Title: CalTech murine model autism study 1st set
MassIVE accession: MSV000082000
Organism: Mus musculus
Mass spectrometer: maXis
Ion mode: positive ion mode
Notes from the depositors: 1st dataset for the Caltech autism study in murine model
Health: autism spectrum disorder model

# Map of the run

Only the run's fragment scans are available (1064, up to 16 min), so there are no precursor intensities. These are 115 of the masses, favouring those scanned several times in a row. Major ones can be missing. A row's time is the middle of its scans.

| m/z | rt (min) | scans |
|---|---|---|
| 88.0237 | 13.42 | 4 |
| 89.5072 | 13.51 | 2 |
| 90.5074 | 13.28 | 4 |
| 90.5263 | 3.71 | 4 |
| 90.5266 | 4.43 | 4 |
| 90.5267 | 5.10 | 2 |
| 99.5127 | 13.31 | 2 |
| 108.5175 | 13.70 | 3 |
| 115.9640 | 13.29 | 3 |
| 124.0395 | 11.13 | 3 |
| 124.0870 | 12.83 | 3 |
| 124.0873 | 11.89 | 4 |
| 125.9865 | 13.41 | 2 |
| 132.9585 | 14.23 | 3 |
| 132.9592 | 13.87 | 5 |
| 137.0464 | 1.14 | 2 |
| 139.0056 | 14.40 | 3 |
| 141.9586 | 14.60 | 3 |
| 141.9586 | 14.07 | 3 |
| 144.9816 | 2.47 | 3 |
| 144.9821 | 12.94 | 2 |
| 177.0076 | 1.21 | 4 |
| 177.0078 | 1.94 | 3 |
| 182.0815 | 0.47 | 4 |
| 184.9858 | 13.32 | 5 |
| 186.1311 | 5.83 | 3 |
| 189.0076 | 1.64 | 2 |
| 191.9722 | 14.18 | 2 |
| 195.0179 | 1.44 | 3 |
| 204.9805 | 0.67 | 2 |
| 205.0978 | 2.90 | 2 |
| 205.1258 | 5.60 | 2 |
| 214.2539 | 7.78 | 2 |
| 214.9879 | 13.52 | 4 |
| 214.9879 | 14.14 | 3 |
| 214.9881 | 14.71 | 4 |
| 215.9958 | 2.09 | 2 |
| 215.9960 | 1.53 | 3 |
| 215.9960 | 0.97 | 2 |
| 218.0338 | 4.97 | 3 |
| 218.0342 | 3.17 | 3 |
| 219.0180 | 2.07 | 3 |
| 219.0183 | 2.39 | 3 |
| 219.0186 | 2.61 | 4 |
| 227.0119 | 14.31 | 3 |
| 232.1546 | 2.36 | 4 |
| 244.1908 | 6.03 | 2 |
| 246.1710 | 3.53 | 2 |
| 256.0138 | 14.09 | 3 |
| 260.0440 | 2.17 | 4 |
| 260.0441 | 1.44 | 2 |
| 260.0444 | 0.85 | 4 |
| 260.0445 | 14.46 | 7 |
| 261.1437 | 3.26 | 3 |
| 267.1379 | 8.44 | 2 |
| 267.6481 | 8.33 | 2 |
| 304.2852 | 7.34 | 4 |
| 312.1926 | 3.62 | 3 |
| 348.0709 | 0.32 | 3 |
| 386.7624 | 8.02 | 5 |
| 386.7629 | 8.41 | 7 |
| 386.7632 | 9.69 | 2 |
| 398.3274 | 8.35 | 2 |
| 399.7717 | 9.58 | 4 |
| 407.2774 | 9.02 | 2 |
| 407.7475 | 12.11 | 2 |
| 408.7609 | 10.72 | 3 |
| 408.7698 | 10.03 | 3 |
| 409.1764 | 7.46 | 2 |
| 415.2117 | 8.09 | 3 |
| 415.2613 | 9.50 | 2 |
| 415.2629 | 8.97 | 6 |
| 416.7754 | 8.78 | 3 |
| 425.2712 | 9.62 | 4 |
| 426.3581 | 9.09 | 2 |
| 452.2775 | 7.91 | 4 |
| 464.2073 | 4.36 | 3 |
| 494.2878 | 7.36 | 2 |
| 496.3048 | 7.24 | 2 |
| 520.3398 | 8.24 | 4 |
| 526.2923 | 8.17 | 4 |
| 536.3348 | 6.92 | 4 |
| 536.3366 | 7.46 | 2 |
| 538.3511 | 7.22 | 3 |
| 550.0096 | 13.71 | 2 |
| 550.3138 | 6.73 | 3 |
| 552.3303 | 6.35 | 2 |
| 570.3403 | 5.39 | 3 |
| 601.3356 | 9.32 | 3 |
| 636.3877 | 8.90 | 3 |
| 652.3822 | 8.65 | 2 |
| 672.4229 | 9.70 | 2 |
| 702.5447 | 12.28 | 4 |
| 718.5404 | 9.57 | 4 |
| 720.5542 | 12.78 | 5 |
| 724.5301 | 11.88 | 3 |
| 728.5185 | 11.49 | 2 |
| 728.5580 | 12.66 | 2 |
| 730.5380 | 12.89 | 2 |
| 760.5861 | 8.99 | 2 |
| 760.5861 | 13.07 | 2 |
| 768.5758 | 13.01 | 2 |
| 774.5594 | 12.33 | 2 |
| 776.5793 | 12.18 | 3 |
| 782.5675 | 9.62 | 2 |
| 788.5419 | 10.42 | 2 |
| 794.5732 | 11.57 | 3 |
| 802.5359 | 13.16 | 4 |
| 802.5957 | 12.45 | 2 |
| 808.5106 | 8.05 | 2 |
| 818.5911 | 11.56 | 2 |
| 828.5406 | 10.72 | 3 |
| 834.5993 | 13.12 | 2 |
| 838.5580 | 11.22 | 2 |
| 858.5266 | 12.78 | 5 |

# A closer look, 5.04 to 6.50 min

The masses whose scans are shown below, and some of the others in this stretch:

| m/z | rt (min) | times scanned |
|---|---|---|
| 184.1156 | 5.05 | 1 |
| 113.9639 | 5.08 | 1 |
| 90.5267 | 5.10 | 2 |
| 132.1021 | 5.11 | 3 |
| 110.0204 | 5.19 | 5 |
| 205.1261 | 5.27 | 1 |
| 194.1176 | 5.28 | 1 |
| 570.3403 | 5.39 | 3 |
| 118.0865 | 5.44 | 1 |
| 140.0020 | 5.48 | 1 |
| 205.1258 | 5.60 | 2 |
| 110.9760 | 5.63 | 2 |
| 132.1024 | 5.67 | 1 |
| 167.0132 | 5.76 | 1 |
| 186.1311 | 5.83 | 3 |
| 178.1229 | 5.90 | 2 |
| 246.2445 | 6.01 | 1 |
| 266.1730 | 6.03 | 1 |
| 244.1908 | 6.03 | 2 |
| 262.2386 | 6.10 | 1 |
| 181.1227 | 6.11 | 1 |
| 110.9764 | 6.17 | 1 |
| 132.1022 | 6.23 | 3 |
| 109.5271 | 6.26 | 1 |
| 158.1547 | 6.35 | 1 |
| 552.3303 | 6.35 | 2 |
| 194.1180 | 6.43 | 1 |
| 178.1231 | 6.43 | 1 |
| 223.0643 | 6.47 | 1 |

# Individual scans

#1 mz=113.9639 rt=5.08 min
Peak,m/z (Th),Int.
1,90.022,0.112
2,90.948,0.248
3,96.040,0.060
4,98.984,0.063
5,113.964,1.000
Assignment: Likely iron adduct ion: FeC2H4NO+. This scan alone may not settle the call. Estimated probability 0.92.

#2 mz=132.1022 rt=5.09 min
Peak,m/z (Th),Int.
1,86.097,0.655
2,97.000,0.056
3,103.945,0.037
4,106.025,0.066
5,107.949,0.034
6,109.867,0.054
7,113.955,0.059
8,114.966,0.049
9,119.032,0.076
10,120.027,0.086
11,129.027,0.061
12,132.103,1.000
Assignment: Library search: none. Ranked ion formulas (unconfirmed): C6H14NO2+ 0.22. Precursor loses CH2O2 to 86.097.

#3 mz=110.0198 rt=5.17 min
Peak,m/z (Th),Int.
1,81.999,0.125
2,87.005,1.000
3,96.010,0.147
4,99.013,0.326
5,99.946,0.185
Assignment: Reads as inorganic or metal-containing ion. This scan alone may not settle the call. Estimated probability 0.76.

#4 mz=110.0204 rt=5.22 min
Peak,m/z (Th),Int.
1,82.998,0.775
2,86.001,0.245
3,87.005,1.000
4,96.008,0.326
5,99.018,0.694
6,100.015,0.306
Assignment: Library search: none. No confident formula.

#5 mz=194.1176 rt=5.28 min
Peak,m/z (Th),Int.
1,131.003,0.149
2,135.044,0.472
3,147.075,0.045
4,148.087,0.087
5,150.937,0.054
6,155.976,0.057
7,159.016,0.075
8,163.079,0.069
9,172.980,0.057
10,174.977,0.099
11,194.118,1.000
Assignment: Tentative composition C11H16NO2+.

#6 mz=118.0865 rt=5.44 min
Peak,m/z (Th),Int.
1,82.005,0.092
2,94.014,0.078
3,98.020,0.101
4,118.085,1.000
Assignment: Tentative composition C5H12NO2+.

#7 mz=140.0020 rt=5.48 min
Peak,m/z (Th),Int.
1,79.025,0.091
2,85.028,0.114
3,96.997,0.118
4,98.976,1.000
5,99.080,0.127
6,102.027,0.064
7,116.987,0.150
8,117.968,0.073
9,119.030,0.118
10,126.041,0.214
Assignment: Tentative composition C2H6NO4S+. This scan alone may not settle the call.

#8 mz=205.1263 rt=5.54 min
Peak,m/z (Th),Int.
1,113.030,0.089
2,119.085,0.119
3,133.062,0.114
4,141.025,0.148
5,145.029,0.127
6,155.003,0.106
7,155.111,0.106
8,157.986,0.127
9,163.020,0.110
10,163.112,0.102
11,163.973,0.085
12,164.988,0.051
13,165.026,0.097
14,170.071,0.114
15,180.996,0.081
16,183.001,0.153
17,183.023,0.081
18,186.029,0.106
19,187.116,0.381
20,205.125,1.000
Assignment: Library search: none. No confident formula. Precursor loses H2O to 187.116.

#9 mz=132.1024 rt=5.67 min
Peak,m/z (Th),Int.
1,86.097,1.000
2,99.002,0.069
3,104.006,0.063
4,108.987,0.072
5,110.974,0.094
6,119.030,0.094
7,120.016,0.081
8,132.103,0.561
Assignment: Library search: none. Ranked ion formulas (unconfirmed): C6H14NO2+ 0.40. Precursor loses CH2O2 to 86.097.

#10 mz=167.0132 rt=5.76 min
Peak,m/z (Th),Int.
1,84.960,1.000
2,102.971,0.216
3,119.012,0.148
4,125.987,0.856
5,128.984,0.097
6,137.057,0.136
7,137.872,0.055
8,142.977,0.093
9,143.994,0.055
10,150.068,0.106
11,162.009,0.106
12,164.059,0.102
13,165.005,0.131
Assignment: Likely manganese adduct ion: MnC6H10NO+. Estimated probability 0.63.

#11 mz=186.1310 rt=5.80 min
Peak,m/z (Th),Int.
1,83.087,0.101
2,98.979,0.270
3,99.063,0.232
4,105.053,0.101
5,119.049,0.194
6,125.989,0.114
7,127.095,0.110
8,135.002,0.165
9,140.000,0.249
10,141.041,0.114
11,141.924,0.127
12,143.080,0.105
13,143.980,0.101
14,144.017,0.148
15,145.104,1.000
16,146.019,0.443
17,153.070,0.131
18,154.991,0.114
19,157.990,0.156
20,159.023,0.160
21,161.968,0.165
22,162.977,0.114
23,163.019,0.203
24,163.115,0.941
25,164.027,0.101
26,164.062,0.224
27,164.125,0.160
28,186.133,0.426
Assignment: Tentative composition C10H20NS+. Much of the strong signal is not assigned to this ion.

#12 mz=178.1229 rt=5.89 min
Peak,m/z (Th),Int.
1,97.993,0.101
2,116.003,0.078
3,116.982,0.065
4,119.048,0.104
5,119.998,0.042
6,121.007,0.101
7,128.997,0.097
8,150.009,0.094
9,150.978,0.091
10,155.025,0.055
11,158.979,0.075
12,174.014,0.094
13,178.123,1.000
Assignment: Tentative composition C11H16NO+. This scan alone may not settle the call.

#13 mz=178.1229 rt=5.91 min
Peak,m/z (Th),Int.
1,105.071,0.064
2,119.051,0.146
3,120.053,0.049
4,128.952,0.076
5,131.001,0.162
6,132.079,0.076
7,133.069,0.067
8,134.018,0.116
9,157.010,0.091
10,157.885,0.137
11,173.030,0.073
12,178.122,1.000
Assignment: Tentative composition C11H16NO+. This scan alone may not settle the call.

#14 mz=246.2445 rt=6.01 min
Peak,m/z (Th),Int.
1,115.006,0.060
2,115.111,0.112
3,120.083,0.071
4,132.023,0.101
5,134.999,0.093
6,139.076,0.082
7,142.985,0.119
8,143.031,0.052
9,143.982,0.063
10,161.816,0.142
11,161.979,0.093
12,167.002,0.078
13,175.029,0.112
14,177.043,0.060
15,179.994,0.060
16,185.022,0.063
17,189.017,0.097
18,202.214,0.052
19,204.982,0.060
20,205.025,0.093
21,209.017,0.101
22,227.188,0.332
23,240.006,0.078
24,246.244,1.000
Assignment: Tentative composition C14H32NO2+. This scan alone may not settle the call.

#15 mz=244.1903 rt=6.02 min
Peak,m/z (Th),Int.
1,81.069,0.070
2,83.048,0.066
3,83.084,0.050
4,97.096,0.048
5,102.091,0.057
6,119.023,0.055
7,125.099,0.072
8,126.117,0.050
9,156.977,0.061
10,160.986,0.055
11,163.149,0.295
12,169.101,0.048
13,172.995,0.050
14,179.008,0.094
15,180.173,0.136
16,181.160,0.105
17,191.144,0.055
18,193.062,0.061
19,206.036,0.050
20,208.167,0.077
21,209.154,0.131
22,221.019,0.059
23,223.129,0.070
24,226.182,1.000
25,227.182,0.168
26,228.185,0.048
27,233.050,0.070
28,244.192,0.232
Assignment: Composition C13H26NO3+; not identified further.

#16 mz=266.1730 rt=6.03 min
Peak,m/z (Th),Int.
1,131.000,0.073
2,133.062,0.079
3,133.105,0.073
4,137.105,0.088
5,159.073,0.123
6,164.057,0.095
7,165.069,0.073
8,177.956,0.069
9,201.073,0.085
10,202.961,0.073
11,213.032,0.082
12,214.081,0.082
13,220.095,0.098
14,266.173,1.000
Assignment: Composition C13H25NNaO3+; not identified further. Another ion of the same compound would help confirm this.

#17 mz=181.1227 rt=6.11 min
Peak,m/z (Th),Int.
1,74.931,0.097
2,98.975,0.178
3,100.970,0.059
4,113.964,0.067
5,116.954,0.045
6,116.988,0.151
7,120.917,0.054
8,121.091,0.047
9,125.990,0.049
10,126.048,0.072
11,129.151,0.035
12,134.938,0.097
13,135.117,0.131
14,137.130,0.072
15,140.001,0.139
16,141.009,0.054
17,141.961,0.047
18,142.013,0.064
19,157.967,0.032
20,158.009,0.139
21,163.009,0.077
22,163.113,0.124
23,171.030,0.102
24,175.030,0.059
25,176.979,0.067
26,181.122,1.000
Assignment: Tentative composition C11H17O2+. This scan alone may not settle the call.

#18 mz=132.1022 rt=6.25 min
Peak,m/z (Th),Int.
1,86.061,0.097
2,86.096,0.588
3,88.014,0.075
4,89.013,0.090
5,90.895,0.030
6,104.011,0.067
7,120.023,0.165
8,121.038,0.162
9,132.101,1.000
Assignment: Composition C6H14NO2+; not identified further. This scan alone may not settle the call.

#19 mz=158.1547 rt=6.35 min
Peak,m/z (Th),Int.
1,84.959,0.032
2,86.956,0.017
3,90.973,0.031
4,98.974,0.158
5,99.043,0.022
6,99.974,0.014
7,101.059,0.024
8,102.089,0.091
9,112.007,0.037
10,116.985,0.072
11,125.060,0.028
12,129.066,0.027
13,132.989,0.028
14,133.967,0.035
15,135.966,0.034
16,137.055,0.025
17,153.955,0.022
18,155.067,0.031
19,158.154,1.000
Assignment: Tentative composition C9H20NO+. This scan alone may not settle the call.

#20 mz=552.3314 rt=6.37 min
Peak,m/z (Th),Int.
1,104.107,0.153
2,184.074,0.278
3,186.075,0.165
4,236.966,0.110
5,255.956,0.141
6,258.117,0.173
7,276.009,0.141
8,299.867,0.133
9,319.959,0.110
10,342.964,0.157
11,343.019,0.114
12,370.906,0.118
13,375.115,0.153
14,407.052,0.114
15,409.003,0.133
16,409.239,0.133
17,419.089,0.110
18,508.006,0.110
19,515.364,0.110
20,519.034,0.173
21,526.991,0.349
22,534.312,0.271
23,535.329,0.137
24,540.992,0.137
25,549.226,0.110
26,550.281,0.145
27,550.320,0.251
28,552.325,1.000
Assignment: Composition C26H51NO9P+; not identified further. This scan alone may not settle the call. Much of the strong signal is not assigned to this ion.

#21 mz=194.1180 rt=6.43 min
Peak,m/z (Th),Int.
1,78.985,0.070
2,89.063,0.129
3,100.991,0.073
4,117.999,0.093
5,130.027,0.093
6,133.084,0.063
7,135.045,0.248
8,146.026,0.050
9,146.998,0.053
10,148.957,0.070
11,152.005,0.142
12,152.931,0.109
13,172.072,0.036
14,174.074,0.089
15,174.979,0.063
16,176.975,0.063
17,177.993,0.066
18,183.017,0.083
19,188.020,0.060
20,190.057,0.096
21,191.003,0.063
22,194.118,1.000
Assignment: Tentative composition C11H16NO2+. This scan alone may not settle the call.

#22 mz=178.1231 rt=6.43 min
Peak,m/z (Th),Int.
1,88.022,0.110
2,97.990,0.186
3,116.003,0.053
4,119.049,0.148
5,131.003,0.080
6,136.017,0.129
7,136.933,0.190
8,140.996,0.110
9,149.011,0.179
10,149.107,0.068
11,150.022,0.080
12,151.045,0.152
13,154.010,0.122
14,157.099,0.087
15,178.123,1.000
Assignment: Tentative composition C11H16NO+. This scan alone may not settle the call. Much of the strong signal is not assigned to this ion.

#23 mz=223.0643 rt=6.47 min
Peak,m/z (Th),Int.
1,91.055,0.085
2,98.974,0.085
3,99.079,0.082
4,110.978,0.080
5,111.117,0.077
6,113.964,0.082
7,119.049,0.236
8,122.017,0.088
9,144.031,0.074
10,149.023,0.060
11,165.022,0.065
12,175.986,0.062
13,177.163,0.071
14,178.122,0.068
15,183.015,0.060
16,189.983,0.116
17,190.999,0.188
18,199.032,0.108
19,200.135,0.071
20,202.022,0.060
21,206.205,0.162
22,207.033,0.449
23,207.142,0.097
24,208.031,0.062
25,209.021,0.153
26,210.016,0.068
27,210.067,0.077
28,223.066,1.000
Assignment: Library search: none. No confident formula.

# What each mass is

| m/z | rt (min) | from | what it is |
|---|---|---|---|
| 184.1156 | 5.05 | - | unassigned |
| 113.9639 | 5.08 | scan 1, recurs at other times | probably an iron adduct ion (perhaps background, or a peak's tail) |
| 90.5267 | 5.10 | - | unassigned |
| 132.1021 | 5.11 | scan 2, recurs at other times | unassigned (perhaps background, or a peak's tail) |
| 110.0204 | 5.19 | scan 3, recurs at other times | probably an inorganic or metal-containing ion (perhaps background, or a peak's tail) |
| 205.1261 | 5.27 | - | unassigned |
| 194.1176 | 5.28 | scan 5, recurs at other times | tentatively C11H16NO2+ (perhaps background, or a peak's tail) |
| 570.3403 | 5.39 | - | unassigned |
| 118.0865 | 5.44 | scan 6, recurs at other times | tentatively C5H12NO2+ (perhaps background, or a peak's tail) |
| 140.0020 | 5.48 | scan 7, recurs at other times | tentatively C2H6NO4S+ (perhaps background, or a peak's tail) |
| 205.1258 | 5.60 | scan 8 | unassigned |
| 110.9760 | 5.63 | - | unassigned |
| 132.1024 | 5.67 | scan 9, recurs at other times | unassigned (perhaps background, or a peak's tail) |
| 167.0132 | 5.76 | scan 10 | probably a manganese adduct ion |
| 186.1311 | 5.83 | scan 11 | tentatively C10H20NS+ (the spectrum may be mixed) |
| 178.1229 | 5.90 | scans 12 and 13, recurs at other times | tentatively C11H16NO+ (perhaps background, or a peak's tail) |
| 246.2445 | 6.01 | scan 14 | tentatively C14H32NO2+ |
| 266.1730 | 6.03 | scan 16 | probably C13H25NNaO3+ |
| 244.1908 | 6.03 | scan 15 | probably C13H26NO3+ |
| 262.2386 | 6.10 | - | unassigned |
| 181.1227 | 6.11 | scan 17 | tentatively C11H17O2+ |
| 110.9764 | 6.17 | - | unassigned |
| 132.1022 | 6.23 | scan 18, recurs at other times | probably C6H14NO2+ (perhaps background, or a peak's tail) |
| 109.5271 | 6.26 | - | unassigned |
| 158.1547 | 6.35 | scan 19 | tentatively C9H20NO+ |
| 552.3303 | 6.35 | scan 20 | probably C26H51NO9P+ (the spectrum may be mixed) |
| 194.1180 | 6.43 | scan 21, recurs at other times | tentatively C11H16NO2+ (perhaps background, or a peak's tail) |
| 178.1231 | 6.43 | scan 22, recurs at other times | tentatively C11H16NO+ (the spectrum may be mixed) (perhaps background, or a peak's tail) |
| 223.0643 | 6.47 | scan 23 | unassigned |